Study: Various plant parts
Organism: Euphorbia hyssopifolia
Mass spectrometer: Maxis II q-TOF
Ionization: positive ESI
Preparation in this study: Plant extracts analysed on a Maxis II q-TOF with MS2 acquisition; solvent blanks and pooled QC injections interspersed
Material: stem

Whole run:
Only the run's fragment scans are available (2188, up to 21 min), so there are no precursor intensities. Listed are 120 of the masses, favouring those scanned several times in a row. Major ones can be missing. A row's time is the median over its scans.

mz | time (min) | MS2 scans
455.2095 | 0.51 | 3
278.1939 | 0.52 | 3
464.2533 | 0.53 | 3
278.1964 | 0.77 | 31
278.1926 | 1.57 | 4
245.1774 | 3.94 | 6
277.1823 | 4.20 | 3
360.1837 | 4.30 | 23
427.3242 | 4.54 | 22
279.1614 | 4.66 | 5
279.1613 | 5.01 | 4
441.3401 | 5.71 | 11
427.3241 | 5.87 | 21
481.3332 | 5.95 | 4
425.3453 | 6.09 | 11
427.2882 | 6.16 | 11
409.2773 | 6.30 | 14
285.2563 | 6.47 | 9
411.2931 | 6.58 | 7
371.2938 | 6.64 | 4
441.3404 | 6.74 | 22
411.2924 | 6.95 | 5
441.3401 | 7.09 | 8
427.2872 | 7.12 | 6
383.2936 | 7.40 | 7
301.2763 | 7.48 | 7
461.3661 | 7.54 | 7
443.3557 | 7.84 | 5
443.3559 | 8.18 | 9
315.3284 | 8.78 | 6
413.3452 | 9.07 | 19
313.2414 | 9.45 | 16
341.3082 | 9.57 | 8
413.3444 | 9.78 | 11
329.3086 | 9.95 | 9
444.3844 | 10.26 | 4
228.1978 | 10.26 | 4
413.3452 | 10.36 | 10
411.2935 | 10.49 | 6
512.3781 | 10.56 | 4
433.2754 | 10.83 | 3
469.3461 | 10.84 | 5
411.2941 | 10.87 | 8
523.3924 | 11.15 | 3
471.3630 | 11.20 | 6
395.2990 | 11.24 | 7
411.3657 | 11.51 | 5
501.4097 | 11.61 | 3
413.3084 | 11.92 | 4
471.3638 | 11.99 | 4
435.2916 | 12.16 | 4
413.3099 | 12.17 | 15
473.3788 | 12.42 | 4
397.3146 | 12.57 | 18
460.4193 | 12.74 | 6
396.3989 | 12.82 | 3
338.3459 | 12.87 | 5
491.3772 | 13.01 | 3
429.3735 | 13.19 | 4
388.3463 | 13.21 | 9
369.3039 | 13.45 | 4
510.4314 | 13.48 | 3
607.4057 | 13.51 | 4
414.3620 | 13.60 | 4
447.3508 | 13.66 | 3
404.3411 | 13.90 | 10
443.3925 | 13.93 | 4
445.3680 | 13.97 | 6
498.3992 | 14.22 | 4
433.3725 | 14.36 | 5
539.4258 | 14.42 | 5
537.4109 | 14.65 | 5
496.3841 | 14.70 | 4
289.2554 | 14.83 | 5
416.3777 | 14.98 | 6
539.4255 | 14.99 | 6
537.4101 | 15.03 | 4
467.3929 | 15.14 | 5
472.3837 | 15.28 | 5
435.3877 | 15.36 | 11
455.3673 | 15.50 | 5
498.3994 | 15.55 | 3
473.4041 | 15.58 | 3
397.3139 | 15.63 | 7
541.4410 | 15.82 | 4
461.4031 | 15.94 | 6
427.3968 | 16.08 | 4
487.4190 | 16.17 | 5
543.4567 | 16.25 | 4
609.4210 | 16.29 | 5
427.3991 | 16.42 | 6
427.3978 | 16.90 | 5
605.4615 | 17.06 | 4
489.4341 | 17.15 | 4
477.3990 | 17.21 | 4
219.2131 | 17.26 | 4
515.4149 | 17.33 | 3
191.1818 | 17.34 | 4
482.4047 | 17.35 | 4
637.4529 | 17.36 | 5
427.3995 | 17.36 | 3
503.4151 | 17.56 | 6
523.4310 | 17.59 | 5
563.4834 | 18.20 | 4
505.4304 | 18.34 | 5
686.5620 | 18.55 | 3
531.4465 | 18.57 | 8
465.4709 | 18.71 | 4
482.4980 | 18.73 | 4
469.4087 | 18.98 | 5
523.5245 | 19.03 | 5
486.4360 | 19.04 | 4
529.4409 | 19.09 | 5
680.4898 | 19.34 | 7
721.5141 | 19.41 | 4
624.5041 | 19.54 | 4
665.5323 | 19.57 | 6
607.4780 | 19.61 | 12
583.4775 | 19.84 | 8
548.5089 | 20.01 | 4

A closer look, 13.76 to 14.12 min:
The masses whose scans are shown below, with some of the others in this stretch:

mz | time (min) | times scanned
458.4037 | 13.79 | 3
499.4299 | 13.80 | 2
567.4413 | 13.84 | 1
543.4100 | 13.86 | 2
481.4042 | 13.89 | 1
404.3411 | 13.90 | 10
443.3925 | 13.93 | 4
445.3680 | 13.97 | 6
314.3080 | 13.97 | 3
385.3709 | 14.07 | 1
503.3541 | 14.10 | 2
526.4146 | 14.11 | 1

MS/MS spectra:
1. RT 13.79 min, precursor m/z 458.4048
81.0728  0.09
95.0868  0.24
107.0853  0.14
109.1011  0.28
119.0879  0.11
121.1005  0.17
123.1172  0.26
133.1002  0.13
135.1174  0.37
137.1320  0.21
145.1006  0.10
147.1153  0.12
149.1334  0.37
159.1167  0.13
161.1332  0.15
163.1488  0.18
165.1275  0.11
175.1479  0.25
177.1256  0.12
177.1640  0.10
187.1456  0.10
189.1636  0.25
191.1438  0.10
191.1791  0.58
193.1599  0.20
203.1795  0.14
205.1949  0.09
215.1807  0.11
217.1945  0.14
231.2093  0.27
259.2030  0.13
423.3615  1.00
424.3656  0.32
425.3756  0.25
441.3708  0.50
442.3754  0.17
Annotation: Ion C30H52NO2+, likely [M+NH4]+ of C30H48O2; structure open. Likely class: Prenol lipids.
Fragment ions:
  95.0868 C7H11+
  107.0853 C8H11+
  109.1011 C8H13+
  133.1002 C10H13+
  135.1174 C10H15+
  137.1320 C10H17+
  145.1006 C11H13+
  159.1167 C12H15+
  161.1332 C12H17+
  163.1488 C12H19+
  165.1275 C11H17O+
  175.1479 C13H19+
  177.1256 C12H17O+
  177.1640 C13H21+
  189.1636 C14H21+
  191.1438 C13H19O+
  191.1791 C14H23+
  193.1599 C13H21O+
  203.1795 C15H23+
  205.1949 C15H25+
  215.1807 C16H23+
  217.1945 C16H25+
  231.2093 C17H27+
  259.2030 C18H27O+
  423.3615 C30H47O+
  441.3708 C30H49O2+

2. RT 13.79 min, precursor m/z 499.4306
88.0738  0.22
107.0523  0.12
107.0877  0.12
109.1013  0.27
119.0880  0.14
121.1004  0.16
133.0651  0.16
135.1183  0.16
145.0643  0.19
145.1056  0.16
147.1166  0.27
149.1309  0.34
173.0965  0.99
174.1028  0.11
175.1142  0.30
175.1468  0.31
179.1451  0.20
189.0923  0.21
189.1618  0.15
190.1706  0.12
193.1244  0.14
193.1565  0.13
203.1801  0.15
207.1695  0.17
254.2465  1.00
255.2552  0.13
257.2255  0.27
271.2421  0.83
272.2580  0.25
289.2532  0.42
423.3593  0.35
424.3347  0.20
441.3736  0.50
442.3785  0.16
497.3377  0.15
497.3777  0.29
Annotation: Ion formula probably C32H55N2O2+. Another ion of the same compound would help confirm this.
Fragment ions:
  109.1013 C8H13+
  133.0651 C9H9O+
  135.1183 C10H15+
  145.0643 C10H9O+
  173.0965 C12H13O+
  175.1468 C13H19+
  179.1451 C12H19O+
  189.0923 C12H13O2+
  193.1244 C12H17O2+
  193.1565 C13H21O+
  203.1801 C15H23+
  254.2465 C16H32NO+
  271.2421 C20H31+
  272.2580 C16H34NO2+
  289.2532 C20H33O+
  423.3593 C30H47O+
  441.3736 C30H49O2+

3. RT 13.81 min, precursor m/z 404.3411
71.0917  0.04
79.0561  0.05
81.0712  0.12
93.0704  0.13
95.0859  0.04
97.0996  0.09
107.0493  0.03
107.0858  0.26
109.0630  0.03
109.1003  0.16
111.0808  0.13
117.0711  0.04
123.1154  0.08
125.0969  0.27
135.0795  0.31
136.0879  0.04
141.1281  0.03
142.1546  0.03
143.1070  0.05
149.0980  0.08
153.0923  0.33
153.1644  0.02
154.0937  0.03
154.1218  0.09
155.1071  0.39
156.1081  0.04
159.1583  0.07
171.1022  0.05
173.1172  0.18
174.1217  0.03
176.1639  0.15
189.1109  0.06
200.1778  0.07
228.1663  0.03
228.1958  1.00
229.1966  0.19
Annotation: By mass alone: 97.0996 C7H13+, 81.0712 C6H9+, 79.0561 C6H7+. Candidate ion formulas, none certain: C22H46NO5+, score 0.29.

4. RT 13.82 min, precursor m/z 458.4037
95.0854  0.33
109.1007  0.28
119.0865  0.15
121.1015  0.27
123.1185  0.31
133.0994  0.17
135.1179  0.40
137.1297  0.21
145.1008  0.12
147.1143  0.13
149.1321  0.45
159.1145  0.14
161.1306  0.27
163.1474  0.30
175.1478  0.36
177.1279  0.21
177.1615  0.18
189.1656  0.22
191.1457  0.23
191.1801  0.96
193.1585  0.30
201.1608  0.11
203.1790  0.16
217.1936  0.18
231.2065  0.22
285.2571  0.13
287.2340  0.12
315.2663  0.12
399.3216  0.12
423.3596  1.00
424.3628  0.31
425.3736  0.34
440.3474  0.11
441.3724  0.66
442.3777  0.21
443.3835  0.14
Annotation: Ion C30H52NO2+, likely [M+NH4]+ of C30H48O2; structure open. This scan alone may not settle the call.
Fragment ions:
  95.0854 C7H11+
  109.1007 C8H13+
  119.0865 C9H11+
  133.0994 C10H13+
  135.1179 C10H15+
  145.1008 C11H13+
  161.1306 C12H17+
  163.1474 C12H19+
  175.1478 C13H19+
  177.1279 C12H17O+
  189.1656 C14H21+
  191.1801 C14H23+
  193.1585 C13H21O+
  203.1790 C15H23+
  217.1936 C16H25+
  285.2571 C21H33+
  287.2340 C20H31O+
  315.2663 C22H35O+
  399.3216 C27H43O2+
  423.3596 C30H47O+
  441.3724 C30H49O2+

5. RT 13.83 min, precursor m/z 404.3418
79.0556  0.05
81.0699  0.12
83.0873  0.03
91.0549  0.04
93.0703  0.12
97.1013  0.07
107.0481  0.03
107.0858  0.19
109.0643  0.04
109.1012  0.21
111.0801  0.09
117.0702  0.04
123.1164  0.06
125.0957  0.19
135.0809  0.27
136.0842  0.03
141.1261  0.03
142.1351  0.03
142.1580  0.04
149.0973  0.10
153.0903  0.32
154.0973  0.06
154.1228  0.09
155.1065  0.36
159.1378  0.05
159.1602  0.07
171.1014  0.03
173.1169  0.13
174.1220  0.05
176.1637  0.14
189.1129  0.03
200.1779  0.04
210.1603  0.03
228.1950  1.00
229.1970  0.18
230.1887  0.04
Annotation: By mass alone: 159.1602 C7H19N4+, 97.1013 C7H13+.

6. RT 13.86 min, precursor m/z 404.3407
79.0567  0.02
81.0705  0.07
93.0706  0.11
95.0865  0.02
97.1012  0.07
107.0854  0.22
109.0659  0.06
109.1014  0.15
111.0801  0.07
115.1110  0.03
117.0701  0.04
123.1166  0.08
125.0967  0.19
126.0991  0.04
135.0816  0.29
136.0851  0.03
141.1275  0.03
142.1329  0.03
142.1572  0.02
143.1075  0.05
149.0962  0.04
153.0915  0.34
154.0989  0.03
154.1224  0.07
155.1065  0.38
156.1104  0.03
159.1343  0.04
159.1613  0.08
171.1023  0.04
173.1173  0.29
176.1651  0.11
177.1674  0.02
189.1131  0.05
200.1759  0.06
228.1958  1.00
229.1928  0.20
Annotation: By mass alone: 159.1613 C7H19N4+, 97.1012 C7H13+, 93.0706 C7H9+, 81.0705 C6H9+. Candidate ion formulas, none certain: C22H46NO5+, score 0.20.

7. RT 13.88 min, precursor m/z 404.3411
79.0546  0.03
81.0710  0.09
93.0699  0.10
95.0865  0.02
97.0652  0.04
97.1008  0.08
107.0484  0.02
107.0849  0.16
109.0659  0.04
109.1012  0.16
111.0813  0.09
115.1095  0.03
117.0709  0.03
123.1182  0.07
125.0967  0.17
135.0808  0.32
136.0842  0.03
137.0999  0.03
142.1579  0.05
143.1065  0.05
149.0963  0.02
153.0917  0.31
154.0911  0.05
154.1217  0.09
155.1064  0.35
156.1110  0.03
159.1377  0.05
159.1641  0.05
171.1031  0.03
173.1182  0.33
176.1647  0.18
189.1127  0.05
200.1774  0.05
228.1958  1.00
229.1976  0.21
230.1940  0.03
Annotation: By mass alone: 142.1579 C9H20N+, 97.1008 C7H13+, 81.0710 C6H9+. Candidate ion formulas, none certain: C22H46NO5+, score 0.27.

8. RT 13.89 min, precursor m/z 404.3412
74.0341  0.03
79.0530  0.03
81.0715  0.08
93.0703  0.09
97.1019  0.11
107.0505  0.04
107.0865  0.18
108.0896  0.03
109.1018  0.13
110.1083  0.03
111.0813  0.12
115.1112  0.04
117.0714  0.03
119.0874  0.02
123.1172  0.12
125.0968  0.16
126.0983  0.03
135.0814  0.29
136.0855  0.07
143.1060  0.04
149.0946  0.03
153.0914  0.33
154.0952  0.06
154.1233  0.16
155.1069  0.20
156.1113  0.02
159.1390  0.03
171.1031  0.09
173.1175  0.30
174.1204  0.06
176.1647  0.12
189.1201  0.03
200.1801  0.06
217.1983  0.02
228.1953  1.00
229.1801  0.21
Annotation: By mass alone: 109.1018 C8H13+, 107.0865 C8H11+, 97.1019 C7H13+, 81.0715 C6H9+. Candidate ion formulas, none certain: C22H46NO5+, score 0.13.

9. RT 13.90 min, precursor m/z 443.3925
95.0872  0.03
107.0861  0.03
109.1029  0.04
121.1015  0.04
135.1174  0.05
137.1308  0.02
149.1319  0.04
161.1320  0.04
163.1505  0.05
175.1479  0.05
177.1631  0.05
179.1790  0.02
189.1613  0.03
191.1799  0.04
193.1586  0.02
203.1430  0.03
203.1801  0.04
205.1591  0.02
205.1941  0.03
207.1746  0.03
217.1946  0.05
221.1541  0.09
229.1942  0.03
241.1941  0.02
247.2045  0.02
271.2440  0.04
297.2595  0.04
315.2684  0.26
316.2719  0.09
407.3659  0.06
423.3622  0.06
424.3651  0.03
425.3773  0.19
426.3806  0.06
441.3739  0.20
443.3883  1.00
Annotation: Ion C30H51O2+, likely [M+H]+ of C30H50O2; structure open. Likely class: Prenol lipids.
Fragment ions:
  95.0872 C7H11+
  107.0861 C8H11+
  109.1029 C8H13+
  135.1174 C10H15+
  137.1308 C10H17+
  161.1320 C12H17+
  175.1479 C13H19+
  177.1631 C13H21+
  179.1790 C13H23+
  191.1799 C14H23+
  193.1586 C13H21O+
  203.1430 C14H19O+
  203.1801 C15H23+
  205.1591 C14H21O+
  205.1941 C15H25+
  207.1746 C14H23O+
  217.1946 C16H25+
  221.1541 C14H21O2+
  229.1942 C17H25+
  241.1941 C18H25+
  247.2045 C17H27O+
  271.2440 C20H31+
  297.2595 C22H33+
  315.2684 C22H35O+
  407.3659 C30H47+
  425.3773 C30H49O+
  443.3883 precursor

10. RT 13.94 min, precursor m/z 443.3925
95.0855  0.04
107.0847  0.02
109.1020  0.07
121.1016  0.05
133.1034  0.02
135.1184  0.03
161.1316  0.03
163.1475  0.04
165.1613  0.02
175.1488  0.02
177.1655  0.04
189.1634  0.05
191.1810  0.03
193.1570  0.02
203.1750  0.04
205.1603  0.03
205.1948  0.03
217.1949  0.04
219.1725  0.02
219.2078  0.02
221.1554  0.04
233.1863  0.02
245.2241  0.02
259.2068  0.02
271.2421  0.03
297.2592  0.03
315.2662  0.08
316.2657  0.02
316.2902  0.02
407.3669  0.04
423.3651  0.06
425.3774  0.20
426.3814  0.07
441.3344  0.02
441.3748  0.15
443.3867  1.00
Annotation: Ion C30H51O2+, likely [M+H]+ of C30H50O2; structure open.
Fragment ions:
  95.0855 C7H11+
  107.0847 C8H11+
  109.1020 C8H13+
  135.1184 C10H15+
  161.1316 C12H17+
  163.1475 C12H19+
  175.1488 C13H19+
  177.1655 C13H21+
  189.1634 C14H21+
  191.1810 C14H23+
  193.1570 C13H21O+
  205.1603 C14H21O+
  205.1948 C15H25+
  217.1949 C16H25+
  219.1725 C15H23O+
  221.1554 C14H21O2+
  245.2241 C18H29+
  259.2068 C18H27O+
  271.2421 C20H31+
  297.2592 C22H33+
  315.2662 C22H35O+
  407.3669 C30H47+
  425.3774 C30H49O+
  443.3867 precursor

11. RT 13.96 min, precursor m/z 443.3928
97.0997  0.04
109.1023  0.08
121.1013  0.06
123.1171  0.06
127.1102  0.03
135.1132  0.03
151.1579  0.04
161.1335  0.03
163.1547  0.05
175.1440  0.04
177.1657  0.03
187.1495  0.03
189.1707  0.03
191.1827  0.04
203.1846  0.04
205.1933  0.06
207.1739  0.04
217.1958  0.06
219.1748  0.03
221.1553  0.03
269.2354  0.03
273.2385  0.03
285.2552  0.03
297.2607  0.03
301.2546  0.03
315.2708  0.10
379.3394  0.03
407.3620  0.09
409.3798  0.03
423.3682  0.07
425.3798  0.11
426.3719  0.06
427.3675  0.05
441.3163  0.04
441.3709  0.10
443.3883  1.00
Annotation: Ion C30H51O2+, likely [M+H]+ of C30H50O2; structure open. This scan alone may not settle the call.
Fragment ions:
  97.0997 C7H13+
  109.1023 C8H13+
  127.1102 C8H15O+
  161.1335 C12H17+
  177.1657 C13H21+
  187.1495 C14H19+
  205.1933 C15H25+
  207.1739 C14H23O+
  217.1958 C16H25+
  219.1748 C15H23O+
  221.1553 C14H21O2+
  285.2552 C21H33+
  297.2607 C22H33+
  301.2546 C21H33O+
  315.2708 C22H35O+
  379.3394 C28H43+
  425.3798 C30H49O+
  443.3883 precursor

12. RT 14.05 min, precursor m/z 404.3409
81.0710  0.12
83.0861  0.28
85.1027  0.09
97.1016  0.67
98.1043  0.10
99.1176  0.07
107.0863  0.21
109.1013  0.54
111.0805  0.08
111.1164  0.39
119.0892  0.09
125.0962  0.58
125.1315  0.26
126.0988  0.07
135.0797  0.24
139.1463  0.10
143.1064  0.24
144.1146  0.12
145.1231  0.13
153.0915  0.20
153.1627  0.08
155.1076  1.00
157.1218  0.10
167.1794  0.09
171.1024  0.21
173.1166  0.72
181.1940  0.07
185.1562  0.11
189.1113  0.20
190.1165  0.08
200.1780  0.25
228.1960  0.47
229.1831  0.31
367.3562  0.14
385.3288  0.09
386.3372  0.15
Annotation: By mass alone: 167.1794 C12H23+, 153.1627 C11H21+, 139.1463 C10H19+, 125.1315 C9H17+, 111.1164 C8H15+, 107.0863 C8H11+, 99.1176 C7H15+, 97.1016 C7H13+, 85.1027 C6H13+, 83.0861 C6H11+, 81.0710 C6H9+. Candidate ion formulas, none certain: C22H46NO5+, score 0.28.

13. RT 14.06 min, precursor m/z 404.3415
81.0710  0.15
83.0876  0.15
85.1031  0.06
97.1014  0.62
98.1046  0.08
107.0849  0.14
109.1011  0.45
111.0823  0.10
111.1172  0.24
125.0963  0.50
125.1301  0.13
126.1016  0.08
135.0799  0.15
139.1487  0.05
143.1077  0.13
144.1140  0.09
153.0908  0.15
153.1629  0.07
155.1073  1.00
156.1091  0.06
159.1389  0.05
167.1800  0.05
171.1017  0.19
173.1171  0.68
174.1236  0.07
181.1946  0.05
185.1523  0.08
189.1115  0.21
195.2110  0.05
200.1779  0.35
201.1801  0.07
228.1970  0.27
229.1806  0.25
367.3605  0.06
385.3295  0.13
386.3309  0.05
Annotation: Ion formula probably C22H46NO5+.
Fragment ions:
  81.0710 C6H9+
  85.1031 C6H13+
  97.1014 C7H13+
  107.0849 C8H11+
  109.1011 C8H13+
  111.0823 C7H11O+
  111.1172 C8H15+
  125.0963 C8H13O+
  135.0799 C9H11O+
  139.1487 C10H19+
  143.1077 C8H15O2+
  153.0908 C9H13O2+
  153.1629 C11H21+
  155.1073 C9H15O2+
  159.1389 C9H19O2+
  167.1800 C12H23+
  171.1017 C9H15O3+
  173.1171 C9H17O3+
  181.1946 C13H25+
  185.1523 C11H21O2+
  189.1115 C9H17O4+
  195.2110 C14H27+
  228.1970 C13H26NO2+
  229.1806 C13H25O3+

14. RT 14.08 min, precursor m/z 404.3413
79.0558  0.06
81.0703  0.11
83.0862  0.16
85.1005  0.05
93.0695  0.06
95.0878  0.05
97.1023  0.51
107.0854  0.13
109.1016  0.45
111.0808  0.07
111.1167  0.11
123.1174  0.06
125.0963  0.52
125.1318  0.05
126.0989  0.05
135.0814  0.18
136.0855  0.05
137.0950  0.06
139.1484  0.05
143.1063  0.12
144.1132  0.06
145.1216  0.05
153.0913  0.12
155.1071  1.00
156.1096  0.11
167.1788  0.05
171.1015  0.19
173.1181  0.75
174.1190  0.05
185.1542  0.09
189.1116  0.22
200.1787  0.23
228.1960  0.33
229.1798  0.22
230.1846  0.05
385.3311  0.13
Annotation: By mass alone: 167.1788 C12H23+, 139.1484 C10H19+, 125.1318 C9H17+, 111.1167 C8H15+, 97.1023 C7H13+, 85.1005 C6H13+, 83.0862 C6H11+, 79.0558 C6H7+. Candidate ion formulas, none certain: C22H46NO5+, score 0.26.

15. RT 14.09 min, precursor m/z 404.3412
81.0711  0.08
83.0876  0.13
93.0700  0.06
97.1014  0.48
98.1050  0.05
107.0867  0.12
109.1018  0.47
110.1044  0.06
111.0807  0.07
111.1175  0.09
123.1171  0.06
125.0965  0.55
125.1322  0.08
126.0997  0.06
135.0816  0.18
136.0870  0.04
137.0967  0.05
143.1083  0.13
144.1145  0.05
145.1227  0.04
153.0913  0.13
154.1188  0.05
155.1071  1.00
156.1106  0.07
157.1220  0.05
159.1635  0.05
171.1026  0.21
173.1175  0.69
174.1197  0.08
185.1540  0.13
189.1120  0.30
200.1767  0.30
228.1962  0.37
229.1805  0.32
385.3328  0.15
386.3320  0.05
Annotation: Ion formula probably C22H46NO5+.
Fragment ions:
  81.0711 C6H9+
  93.0700 C7H9+
  97.1014 C7H13+
  107.0867 C8H11+
  109.1018 C8H13+
  111.0807 C7H11O+
  111.1175 C8H15+
  125.0965 C8H13O+
  125.1322 C9H17+
  135.0816 C9H11O+
  137.0967 C9H13O+
  143.1083 C8H15O2+
  145.1227 C8H17O2+
  153.0913 C9H13O2+
  155.1071 C9H15O2+
  157.1220 C9H17O2+
  171.1026 C9H15O3+
  173.1175 C9H17O3+
  185.1540 C11H21O2+
  189.1120 C9H17O4+
  228.1962 C13H26NO2+
  229.1805 C13H25O3+

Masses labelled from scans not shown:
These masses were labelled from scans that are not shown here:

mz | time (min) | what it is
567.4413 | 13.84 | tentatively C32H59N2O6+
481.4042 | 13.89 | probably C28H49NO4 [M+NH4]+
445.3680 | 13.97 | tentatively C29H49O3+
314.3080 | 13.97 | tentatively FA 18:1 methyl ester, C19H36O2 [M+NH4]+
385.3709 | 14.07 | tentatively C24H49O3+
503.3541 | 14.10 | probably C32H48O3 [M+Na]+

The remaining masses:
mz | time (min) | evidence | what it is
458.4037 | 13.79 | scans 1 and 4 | probably C30H48O2 [M+NH4]+
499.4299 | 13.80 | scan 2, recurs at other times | tentatively C32H55N2O2+ (perhaps background, or a peak's tail)
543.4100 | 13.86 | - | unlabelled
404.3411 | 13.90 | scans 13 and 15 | tentatively C22H46NO5+
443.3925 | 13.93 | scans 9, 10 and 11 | probably C30H50O2 [M+H]+
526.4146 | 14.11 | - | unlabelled